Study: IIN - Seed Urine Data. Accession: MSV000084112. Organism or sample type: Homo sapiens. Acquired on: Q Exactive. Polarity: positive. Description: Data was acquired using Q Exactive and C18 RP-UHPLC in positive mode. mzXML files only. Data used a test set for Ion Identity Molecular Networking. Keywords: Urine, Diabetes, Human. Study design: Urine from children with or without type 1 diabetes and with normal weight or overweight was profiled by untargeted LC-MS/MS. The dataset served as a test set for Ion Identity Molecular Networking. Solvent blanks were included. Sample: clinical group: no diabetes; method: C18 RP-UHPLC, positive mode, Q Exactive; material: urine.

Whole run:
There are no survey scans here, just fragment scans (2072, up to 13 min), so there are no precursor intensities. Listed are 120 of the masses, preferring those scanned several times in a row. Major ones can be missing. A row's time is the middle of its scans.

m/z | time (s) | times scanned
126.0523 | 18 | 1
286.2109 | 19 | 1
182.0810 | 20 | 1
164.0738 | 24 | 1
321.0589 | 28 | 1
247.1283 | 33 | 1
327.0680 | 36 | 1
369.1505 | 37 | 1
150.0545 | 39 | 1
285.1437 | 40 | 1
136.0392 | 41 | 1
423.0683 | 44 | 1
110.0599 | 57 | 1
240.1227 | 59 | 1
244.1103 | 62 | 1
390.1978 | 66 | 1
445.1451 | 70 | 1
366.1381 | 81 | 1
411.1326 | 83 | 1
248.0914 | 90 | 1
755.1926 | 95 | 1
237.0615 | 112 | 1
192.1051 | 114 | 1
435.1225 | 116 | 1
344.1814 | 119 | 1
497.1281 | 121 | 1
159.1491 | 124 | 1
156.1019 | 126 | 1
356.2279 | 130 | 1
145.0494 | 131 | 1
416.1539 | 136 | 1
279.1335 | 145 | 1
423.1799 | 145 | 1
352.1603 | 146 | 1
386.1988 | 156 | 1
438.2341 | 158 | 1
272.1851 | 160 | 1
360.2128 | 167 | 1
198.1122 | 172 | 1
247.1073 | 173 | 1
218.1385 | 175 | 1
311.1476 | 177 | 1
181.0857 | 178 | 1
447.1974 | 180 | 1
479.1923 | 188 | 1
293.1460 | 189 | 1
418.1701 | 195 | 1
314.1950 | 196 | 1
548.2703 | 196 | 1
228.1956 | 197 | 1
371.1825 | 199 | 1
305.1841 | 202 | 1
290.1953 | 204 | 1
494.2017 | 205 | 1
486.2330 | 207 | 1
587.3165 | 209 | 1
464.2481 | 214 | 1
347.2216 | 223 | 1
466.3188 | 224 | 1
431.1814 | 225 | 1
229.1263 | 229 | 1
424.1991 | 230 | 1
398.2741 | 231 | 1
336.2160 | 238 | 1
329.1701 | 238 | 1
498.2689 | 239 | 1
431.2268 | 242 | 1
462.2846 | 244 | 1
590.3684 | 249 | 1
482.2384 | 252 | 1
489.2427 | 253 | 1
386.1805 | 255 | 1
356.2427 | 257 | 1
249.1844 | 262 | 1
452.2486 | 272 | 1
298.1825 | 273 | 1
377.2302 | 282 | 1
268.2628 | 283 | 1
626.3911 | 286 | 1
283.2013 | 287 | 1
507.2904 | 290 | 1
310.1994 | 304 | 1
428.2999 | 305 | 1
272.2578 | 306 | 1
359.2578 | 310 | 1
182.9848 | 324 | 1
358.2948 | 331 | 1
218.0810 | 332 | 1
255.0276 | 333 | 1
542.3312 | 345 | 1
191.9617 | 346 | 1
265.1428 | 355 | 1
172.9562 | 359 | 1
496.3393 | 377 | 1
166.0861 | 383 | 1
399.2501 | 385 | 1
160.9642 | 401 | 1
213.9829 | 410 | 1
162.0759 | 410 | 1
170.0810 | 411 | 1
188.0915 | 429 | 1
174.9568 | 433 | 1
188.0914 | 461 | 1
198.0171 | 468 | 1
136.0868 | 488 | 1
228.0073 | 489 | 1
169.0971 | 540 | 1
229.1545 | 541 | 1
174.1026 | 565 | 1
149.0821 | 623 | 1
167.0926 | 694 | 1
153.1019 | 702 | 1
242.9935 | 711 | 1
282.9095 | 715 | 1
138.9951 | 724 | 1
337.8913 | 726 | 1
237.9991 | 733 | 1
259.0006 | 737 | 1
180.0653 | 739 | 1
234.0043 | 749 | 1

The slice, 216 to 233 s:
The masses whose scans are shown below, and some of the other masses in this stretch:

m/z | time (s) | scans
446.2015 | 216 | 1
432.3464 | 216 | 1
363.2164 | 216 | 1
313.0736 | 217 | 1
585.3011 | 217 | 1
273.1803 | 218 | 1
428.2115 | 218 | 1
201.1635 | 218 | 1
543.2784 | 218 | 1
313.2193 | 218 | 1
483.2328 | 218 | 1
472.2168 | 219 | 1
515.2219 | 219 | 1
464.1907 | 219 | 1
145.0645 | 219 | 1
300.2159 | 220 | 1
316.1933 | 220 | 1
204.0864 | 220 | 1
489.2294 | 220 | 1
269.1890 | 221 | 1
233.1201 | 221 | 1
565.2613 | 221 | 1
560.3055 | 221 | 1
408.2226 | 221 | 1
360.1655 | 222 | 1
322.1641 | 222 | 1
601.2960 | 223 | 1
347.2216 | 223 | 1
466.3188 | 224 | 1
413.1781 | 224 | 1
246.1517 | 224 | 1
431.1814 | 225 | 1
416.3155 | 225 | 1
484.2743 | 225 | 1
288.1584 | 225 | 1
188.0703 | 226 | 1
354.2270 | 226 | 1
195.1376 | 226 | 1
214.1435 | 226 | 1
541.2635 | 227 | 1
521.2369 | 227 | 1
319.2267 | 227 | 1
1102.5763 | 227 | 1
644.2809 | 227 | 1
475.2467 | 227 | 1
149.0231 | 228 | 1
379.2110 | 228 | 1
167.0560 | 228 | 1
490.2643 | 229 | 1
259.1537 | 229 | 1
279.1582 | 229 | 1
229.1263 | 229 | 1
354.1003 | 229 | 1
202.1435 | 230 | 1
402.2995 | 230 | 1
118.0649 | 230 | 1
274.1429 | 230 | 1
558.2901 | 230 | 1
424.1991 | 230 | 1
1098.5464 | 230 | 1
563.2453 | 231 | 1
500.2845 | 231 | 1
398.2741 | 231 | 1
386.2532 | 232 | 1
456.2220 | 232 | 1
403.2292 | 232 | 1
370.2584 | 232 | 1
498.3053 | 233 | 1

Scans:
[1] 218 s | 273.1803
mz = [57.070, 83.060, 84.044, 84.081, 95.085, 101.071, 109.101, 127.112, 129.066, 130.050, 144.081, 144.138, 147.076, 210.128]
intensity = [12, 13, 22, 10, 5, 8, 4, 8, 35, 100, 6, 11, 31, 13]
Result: [M+H]+ of C13H24N2O4; best candidate, uncertain: N-octanoylglutamine, CCCCCCCC(=O)NC(CCC(N)=O)C(=O)O. Likely class: Carboxylic acids and derivatives.
Annotated peaks: 57.070 = C4H9+; 83.060 = C4H7N2+; 84.044 = C4H6NO+; 84.081 = C5H10N+; 95.085 = C7H11+; 101.071 = C4H9N2O+; 109.101 = C8H13+; 127.112 = C8H15O+; 129.066 = C5H9N2O2+; 130.050 = C5H8NO3+; 144.081 = C10H10N+; 144.138 = C8H18NO+; 147.076 = C5H11N2O3+
Possible structures for C13H24N2O4 [M+H]+ (probability): N-octanoylglutamine, CCCCCCCC(=O)NC(CCC(N)=O)C(=O)O 63%; none of these 37%

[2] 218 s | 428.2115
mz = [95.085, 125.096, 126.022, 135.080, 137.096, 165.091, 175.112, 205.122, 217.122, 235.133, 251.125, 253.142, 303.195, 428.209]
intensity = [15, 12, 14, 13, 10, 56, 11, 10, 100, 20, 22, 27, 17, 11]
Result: Small ions: 137.096 C9H13O+, 135.080 C9H11O+, 125.096 C8H13O+, 95.085 C7H11+. No confident formula. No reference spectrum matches.

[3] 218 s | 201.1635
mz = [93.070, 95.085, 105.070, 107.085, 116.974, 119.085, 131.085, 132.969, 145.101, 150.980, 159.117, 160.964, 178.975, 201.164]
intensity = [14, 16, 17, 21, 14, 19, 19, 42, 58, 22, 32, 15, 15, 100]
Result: Neutral losses: C3H6 to 159.117, C4H8 to 145.101. Small ions: 159.117 C12H15+, 145.101 C11H13+, 131.085 C10H11+, 119.085 C9H11+, 107.085 C8H11+, 105.070 C8H9+, 95.085 C7H11+, 93.070 C7H9+. No confident formula. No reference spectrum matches.

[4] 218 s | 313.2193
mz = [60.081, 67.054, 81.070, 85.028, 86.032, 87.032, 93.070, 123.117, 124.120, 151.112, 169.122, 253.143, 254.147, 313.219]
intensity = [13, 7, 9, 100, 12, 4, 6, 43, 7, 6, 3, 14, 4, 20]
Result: A weak lead: CAR 10:2, C17H29NO4, [M+H]+. What was isolated is the M+1 isotope of that ion.

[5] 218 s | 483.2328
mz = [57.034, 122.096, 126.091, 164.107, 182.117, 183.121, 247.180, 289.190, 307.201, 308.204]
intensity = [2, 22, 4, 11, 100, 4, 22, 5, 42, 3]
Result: Neutral losses: C6H8O6 to 307.201. Small ions: 164.107 C10H14NO+, 122.096 C8H12N+. No confident formula. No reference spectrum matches.

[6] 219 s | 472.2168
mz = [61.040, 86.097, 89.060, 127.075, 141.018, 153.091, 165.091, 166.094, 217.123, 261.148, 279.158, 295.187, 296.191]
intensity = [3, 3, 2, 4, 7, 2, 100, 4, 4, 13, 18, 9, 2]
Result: Likely alpha-CEHC glucuronide, Cc1c(C)c2c(c(C)c1OC1OC(C(=O)O)C(O)C(O)C1O)CCC(C)(CCC(=O)O)O2 or a close isomer (C22H30O10, [M+NH4]+). Likely class: Organooxygen compounds.
Annotated peaks: 141.018 = C6H5O4+; 165.091 = C10H13O2+; 217.123 = C14H17O2+; 261.148 = C16H21O3+; 279.158 = C16H23O4+
Possible structures for C22H30O10 [M+NH4]+ (probability): alpha-CEHC glucuronide, Cc1c(C)c2c(c(C)c1OC1OC(C(=O)O)C(O)C(O)C1O)CCC(C)(CCC(=O)O)O2 36%; none of these 64%

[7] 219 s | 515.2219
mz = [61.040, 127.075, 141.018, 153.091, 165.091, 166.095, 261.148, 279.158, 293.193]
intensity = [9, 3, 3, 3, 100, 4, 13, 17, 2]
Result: Formula candidates: C23H35N2O11+, score 0.29. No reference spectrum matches.

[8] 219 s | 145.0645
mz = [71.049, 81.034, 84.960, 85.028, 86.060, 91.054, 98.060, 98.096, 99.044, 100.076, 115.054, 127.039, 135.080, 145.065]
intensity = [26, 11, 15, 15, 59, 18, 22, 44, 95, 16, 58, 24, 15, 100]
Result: Best ion formula, uncertain: C10H9O+.

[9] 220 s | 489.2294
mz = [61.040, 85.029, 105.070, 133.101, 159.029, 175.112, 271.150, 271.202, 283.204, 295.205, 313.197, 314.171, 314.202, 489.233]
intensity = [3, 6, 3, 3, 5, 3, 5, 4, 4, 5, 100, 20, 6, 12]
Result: Likely formula C21H38O11 ([M+Na]+, ion C21H38NaO11+). Likely class: Organooxygen compounds. This ion alone may not settle the call.
Annotated peaks: 85.029 = C4H5O2+; 159.029 = C6H7O5+; 271.150 = C12H24NaO5+; 313.197 = C15H30NaO5+; 489.233 = C21H38NaO11+ (precursor)

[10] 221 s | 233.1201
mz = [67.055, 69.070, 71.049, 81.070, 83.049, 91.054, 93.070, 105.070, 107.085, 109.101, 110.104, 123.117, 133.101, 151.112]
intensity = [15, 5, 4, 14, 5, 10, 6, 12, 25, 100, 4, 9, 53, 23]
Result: Formula candidates: C11H21O3S+, score 0.78. Assuming C11H21O3S+: fragment formulas: 151.112 C10H15O+, 133.101 C10H13+, 123.117 C9H15+, 109.101 C8H13+, 107.085 C8H11+, 105.070 C8H9+, 93.070 C7H9+, 91.054 C7H7+, 83.049 C5H7O+, 81.070 C6H9+, 69.070 C5H9+, 67.055 C5H7+. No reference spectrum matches.

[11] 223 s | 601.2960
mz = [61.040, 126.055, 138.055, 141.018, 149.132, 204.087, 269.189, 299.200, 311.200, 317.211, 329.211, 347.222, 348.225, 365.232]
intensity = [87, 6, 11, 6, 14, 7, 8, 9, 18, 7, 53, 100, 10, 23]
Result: Small ions: 149.132 C11H17+, 138.055 C7H8NO2+, 126.055 C6H8NO2+. Formula candidates: C28H45N2O12+, score 0.27. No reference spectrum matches.

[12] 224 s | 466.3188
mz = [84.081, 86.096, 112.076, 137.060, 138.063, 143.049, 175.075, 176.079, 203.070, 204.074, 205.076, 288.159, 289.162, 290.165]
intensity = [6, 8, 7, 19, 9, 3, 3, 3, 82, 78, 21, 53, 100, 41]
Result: Small ions: 112.076 C6H10NO+, 86.096 C5H12N+, 84.081 C5H10N+. No confident formula. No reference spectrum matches.

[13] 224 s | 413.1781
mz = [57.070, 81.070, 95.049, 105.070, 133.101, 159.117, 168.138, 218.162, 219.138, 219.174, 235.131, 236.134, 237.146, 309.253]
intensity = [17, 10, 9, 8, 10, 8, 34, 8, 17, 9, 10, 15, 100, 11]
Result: Likely formula C18H30O9 ([M+Na]+, ion C18H30NaO9+). This ion alone may not settle the call.
Annotated peaks: 57.070 = C4H9+; 81.070 = C6H9+; 95.049 = C6H7O+; 105.070 = C8H9+; 133.101 = C10H13+; 159.117 = C12H15+; 219.138 = C14H19O2+; 219.174 = C15H23O+; 235.131 = C12H20NaO3+; 237.146 = C12H22NaO3+

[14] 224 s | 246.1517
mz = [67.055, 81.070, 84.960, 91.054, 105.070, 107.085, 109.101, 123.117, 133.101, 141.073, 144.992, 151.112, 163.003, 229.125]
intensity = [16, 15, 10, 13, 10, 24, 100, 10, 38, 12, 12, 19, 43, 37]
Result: Likely formula C12H20O2S ([M+NH4]+, ion C12H24NO2S+).
Annotated peaks: 67.055 = C5H7+; 81.070 = C6H9+; 91.054 = C7H7+; 105.070 = C8H9+; 107.085 = C8H11+; 109.101 = C8H13+; 123.117 = C9H15+; 133.101 = C10H13+; 141.073 = C8H13S+; 151.112 = C10H15O+; 229.125 = C12H21O2S+ loss of NH3

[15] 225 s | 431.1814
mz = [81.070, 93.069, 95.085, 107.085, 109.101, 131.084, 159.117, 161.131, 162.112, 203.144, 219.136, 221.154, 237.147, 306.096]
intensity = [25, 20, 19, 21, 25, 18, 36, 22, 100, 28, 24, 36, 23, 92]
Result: Best ion formula, uncertain: C22H27N2O7+. This scan alone may not settle the call.
Annotated peaks: 81.070 = C6H9+; 93.069 = C7H9+; 95.085 = C7H11+; 107.085 = C8H11+; 109.101 = C8H13+; 159.117 = C12H15+; 162.112 = C7H16NO3+; 203.144 = C14H19O+; 221.154 = C14H21O2+; 306.096 = C15H16NO6+

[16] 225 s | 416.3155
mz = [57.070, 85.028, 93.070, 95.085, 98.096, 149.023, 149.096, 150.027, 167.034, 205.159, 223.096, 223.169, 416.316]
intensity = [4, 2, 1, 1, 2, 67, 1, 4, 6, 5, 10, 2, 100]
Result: Small ions: 57.070 C4H9+. Formula candidates: C26H42NO3+, score 0.40. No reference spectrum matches.

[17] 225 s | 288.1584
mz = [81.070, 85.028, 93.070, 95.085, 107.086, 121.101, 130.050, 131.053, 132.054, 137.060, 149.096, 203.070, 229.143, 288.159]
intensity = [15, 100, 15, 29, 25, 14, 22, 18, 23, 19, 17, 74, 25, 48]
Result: Tentatively Feruperin, COc1cc(C=CC=CC(=O)N2CCCCC2)ccc1O or a related isomer (C17H21NO3, [M+H]+). This scan alone may not settle the call.
Annotated peaks: 81.070 = C6H9+; 85.028 = C4H5O2+; 93.070 = C7H9+; 95.085 = C7H11+; 107.086 = C8H11+; 121.101 = C9H13+; 130.050 = C5H8NO3+; 137.060 = C8H9O2+; 149.096 = C10H13O+; 203.070 = C12H11O3+ loss of C5H11N; 288.159 = C17H22NO3+ (precursor)
Possible structures for C17H21NO3 [M+H]+ (probability): Feruperin, COc1cc(C=CC=CC(=O)N2CCCCC2)ccc1O 38%; COc1ccc(C=CC=CC(=O)N2CCCCC2)cc1O (in silico) 4%; none of these 58%

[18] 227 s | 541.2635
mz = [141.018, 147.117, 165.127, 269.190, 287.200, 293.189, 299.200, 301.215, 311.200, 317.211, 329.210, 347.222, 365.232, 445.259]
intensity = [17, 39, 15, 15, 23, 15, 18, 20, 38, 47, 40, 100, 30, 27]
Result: Tentatively CC12CCC(OC3OC(C(=O)O)C(O)C(O)C3O)CC1CCC1C2C(=O)CC2(C)C1CCC2(O)C(=O)CO or a related isomer (C27H40O11, [M+H]+). Likely class: Steroids and steroid derivatives.
Annotated peaks: 141.018 = C6H5O4+; 147.117 = C11H15+; 165.127 = C11H17O+; 269.190 = C19H25O+; 287.200 = C19H27O2+; 293.189 = C21H25O+; 299.200 = C20H27O2+; 301.215 = C20H29O2+; 311.200 = C21H27O2+; 317.211 = C20H29O3+; 329.210 = C21H29O3+; 347.222 = C21H31O4+; 365.232 = C21H33O5+; 445.259 = C26H37O6+ loss of CH4O5
Possible structures for C27H40O11 [M+H]+ (probability): CC12CCC(OC3OC(C(=O)O)C(O)C(O)C3O)CC1CCC1C2C(=O)CC2(C)C1CCC2(O)C(=O)CO 33%; CC12CCC(O)CC1CCC1C2C(=O)CC2(C)C1CCC2(O)C(=O)COC1OC(C(=O)O)C(O)C(O)C1O 23%; none of these 44%

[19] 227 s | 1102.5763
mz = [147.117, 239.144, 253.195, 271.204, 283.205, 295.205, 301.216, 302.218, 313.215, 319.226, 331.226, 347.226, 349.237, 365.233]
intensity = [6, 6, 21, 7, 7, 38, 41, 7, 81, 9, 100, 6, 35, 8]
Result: Best ion formula, uncertain: C54H88NO22+.
Annotated peaks: 147.117 = C11H15+; 239.144 = C17H19O+; 253.195 = C19H25+; 271.204 = C19H27O+; 283.205 = C20H27O+; 295.205 = C21H27O+; 301.216 = C20H29O2+; 313.215 = C21H29O2+; 319.226 = C20H31O3+; 331.226 = C21H31O3+; 349.237 = C21H33O4+; 365.233 = C21H33O5+

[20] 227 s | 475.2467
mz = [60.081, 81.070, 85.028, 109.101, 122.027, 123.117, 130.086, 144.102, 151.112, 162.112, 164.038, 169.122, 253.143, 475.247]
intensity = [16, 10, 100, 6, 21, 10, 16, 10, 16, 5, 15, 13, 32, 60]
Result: Likely formula C22H38N2O7S ([M+H]+, ion C22H39N2O7S+).
Annotated peaks: 60.081 = C3H10N+; 81.070 = C6H9+; 85.028 = C4H5O2+; 109.101 = C8H13+; 122.027 = C3H8NO2S+; 123.117 = C9H15+; 130.086 = C6H12NO2+; 144.102 = C7H14NO2+; 151.112 = C10H15O+; 162.112 = C7H16NO3+; 164.038 = C5H10NO3S+; 169.122 = C10H17O2+; 253.143 = C14H21O4+; 475.247 = C22H39N2O7S+ (precursor)
Possible structures for C22H38N2O7S [M+H]+ (probability): CCCCCC=CC(CC(=O)OC(CC(=O)[O-])C[N+](C)(C)C)SCC(NC(C)=O)C(=O)O (in silico) 15%; none of these 85%

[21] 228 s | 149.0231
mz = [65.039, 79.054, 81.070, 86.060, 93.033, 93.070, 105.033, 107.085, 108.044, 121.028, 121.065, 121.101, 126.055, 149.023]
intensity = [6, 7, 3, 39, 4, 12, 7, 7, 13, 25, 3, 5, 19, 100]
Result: Ion formula C8H5O3+; adduct and structure open. This scan alone may not settle the call.

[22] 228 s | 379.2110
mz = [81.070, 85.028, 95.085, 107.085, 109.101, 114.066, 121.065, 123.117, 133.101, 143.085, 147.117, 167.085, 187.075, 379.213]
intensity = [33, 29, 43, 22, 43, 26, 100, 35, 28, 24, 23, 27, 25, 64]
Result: Small ions: 147.117 C11H15+, 143.085 C11H11+, 133.101 C10H13+, 123.117 C9H15+, 121.065 C8H9O+, 109.101 C8H13+, 107.085 C8H11+, 95.085 C7H11+, 85.028 C4H5O2+, 81.070 C6H9+. No confident formula. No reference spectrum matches.

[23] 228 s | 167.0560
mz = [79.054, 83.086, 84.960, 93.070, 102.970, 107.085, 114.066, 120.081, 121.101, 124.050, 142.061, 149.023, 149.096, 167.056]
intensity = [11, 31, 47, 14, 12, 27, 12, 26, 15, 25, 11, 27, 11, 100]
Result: Best ion formula, uncertain: C6H7N4O2+. This scan alone may not settle the call.

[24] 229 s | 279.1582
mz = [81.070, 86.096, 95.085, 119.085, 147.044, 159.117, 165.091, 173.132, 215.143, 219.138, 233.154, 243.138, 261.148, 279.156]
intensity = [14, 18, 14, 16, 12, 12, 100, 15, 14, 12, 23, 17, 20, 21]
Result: Neutral losses: H2O to 261.148, 2 H2O to 243.138, CH2O2 to 233.154, CH2O2 + H2O to 215.143. Small ions: 173.132 C13H17+, 159.117 C12H15+, 119.085 C9H11+, 95.085 C7H11+, 86.096 C5H12N+, 81.070 C6H9+. Often a marker: 86.096 (leucine or isoleucine immonium); isomers are possible. No confident formula. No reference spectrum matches.

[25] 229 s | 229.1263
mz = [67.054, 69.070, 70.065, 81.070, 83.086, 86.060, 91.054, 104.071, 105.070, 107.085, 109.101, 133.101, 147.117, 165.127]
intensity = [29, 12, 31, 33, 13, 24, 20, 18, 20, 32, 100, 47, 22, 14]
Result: Small ions: 109.101 C8H13+, 107.085 C8H11+, 104.071 C4H10NO2+, 86.060 C4H8NO+, 83.086 C6H11+, 81.070 C6H9+, 70.065 C4H8N+, 69.070 C5H9+, 67.054 C5H7+. Often a marker: 70.065 (proline immonium); isomers are possible. No confident formula. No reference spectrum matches.

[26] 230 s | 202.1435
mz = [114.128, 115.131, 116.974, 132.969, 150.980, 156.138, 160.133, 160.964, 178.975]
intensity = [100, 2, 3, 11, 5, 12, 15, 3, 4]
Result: Likely N-Acetylaminooctanoic acid, CCCCCCC(NC(C)=O)C(=O)O (C10H19NO3, [M+H]+). Likely class: Carboxylic acids and derivatives.
Annotated peaks: 114.128 = C7H16N+ loss of C3H4O3; 156.138 = C9H18NO+ loss of CH2O2; 160.133 = C8H18NO2+ loss of C2H2O
Possible structures for C10H19NO3 [M+H]+ (probability): N-Acetylaminooctanoic acid, CCCCCCC(NC(C)=O)C(=O)O 72%; none of these 28%

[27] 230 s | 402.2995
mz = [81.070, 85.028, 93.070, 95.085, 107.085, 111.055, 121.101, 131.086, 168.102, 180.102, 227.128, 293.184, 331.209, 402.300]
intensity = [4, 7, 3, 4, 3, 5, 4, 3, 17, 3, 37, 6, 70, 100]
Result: Small ions: 121.101 C9H13+, 111.055 C5H7N2O+, 95.085 C7H11+, 85.028 C4H5O2+, 81.070 C6H9+. No confident formula. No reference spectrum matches.

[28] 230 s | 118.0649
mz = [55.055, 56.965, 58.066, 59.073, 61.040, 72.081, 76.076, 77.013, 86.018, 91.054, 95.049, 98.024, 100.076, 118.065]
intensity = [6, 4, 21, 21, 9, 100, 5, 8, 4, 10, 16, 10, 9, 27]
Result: Best ion formula, uncertain: C8H8N+.

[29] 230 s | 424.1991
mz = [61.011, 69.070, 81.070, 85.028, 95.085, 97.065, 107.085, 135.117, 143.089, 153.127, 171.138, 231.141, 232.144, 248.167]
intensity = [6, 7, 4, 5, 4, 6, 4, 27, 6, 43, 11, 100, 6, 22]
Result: Neutral losses: C6H8O6 to 248.167. Formula candidates: C18H34NO8S+, score 0.75. Top candidate: [M+NH4]+ of C18H30O8S. Assuming C18H34NO8S+: fragment formulas: 248.167 C12H26NO2S+, 231.141 C12H23O2S+, 171.138 C10H19O2+, 153.127 C10H17O+, 143.089 C8H15S+, 135.117 C10H15+, 107.085 C8H11+, 97.065 C6H9O+, 95.085 C7H11+, 85.028 C4H5O2+, 81.070 C6H9+, 69.070 C5H9+, 61.011 C2H5S+. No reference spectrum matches.

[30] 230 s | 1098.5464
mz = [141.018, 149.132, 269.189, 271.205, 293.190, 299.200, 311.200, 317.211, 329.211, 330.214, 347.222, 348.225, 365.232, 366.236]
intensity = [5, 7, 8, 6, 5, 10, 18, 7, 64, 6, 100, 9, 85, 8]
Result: Comes out with scan 18, and the two masses fit one molecule, C27H40O11, as [M+H]+ there and [2M+NH4]+ here. The ion is then C54H84NO22+.
Annotated peaks: 141.018 = C6H5O4+; 149.132 = C11H17+; 269.189 = C19H25O+; 271.205 = C19H27O+; 293.190 = C21H25O+; 299.200 = C20H27O2+; 311.200 = C21H27O2+; 317.211 = C20H29O3+; 329.211 = C21H29O3+; 347.222 = C21H31O4+; 365.232 = C21H33O5+

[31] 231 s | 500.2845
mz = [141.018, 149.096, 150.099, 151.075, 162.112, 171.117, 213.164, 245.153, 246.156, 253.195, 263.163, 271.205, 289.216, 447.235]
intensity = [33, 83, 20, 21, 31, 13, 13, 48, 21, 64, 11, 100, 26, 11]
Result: Best ion formula, uncertain: C25H42NO9+. Likely class: Steroids and steroid derivatives.
Annotated peaks: 141.018 = C6H5O4+; 149.096 = C10H13O+; 151.075 = C9H11O2+; 162.112 = C7H16NO3+; 171.117 = C13H15+; 213.164 = C16H21+; 245.153 = C16H21O2+; 253.195 = C19H25+; 263.163 = C16H23O3+; 271.205 = C19H27O+; 289.216 = C19H29O2+

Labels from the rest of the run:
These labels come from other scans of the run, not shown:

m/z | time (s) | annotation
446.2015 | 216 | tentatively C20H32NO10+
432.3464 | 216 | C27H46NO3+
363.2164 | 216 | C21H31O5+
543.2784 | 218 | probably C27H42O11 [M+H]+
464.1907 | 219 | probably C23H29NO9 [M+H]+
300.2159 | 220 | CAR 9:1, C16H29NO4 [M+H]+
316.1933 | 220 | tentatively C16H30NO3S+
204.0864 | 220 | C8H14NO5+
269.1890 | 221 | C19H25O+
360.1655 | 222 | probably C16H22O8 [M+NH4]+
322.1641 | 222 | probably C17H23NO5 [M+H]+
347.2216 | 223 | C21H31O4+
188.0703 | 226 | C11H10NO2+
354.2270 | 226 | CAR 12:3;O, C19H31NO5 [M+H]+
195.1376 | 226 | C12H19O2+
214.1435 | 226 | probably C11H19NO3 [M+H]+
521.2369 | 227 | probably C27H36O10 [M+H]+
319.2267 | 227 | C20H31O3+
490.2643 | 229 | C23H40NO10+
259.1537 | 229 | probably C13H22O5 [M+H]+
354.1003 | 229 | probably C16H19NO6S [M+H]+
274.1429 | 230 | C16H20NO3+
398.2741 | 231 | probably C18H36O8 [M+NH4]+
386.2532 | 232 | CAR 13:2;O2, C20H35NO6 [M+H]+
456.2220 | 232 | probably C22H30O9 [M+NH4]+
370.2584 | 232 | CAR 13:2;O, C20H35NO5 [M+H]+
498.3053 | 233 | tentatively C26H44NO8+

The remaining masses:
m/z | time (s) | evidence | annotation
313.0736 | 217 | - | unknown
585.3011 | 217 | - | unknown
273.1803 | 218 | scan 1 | tentatively N-octanoylglutamine, C13H24N2O4 [M+H]+
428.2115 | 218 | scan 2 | unknown
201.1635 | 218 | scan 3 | unknown
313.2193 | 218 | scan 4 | perhaps an isotope peak of C17H30NO4+
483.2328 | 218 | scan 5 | unknown
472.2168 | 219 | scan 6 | likely alpha-CEHC glucuronide or an isomer, C22H30O10 [M+NH4]+
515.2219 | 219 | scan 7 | unknown
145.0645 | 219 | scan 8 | tentatively C10H9O+
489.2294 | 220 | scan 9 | probably C21H38O11 [M+Na]+
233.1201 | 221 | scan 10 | unknown
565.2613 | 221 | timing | probably [M+Na]+ of the molecule that gives 543.2784 (C27H42O11)
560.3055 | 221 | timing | probably [M+NH4]+ of the molecule that gives 543.2784 (C27H42O11)
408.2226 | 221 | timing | probably [M+NH4]+ of the molecule that gives 413.1781 (C18H30O9)
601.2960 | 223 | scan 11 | unknown
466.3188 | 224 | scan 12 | unknown
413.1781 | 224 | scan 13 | probably C18H30O9 [M+Na]+
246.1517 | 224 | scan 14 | probably C12H20O2S [M+NH4]+
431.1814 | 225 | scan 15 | tentatively C22H27N2O7+
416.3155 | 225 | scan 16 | unknown
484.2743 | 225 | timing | probably [M+NH4]+ of the molecule that gives 489.2294 (C21H38O11)
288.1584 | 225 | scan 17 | tentatively Feruperin or an isomer, C17H21NO3 [M+H]+
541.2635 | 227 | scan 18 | tentatively CC12CCC(OC3OC(C(=O)O)C(O)C(O)C3O)CC1CCC1C2C(=O)CC2(C)C1CCC2(O)C(=O)CO or an isomer, C27H40O11 [M+H]+
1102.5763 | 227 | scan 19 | tentatively C54H88NO22+
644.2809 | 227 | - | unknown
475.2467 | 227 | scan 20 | probably C22H38N2O7S [M+H]+
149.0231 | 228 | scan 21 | probably C8H5O3+
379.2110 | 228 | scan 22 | unknown
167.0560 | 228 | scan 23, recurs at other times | tentatively C6H7N4O2+ (perhaps background, or a peak's tail)
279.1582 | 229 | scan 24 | unknown
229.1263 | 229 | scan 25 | unknown
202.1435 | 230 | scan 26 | likely N-Acetylaminooctanoic acid, C10H19NO3 [M+H]+
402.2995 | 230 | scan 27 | unknown
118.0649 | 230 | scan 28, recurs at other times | tentatively C8H8N+ (perhaps background, or a peak's tail)
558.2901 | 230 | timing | probably [M+NH4]+ of the molecule that gives 541.2635 (C27H40O11)
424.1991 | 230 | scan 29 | unknown
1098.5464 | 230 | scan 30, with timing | probably [2M+NH4]+ of the molecule that gives 541.2635 (C27H40O11)
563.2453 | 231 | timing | probably [M+Na]+ of the molecule that gives 541.2635 (C27H40O11)
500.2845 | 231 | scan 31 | tentatively C25H42NO9+
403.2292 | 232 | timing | probably [M+Na]+ of the molecule that gives 398.2741 (C18H36O8)

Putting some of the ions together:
- At 218 s, 3 masses probably come from one molecule, C27H42O11: 543.2784 [M+H]+, 565.2613 [M+Na]+ and 560.3055 [M+NH4]+.
- At 220 s, 2 masses probably come from one molecule, C21H38O11: 489.2294 [M+Na]+ and 484.2743 [M+NH4]+.
- At 224 s, 2 masses probably come from one molecule, C18H30O9: 413.1781 [M+Na]+ and 408.2226 [M+NH4]+.
- At 227 s, 4 masses probably come from one molecule, tentatively CC12CCC(OC3OC(C(=O)O)C(O)C(O)C3O)CC1CCC1C2C(=O)CC2(C)C1CCC2(O)C(=O)CO or an isomer (C27H40O11): 541.2635 [M+H]+, 563.2453 [M+Na]+, 558.2901 [M+NH4]+ and 1098.5464 [2M+NH4]+.
- At 231 s, 2 masses probably come from one molecule, C18H36O8: 398.2741 [M+NH4]+ and 403.2292 [M+Na]+.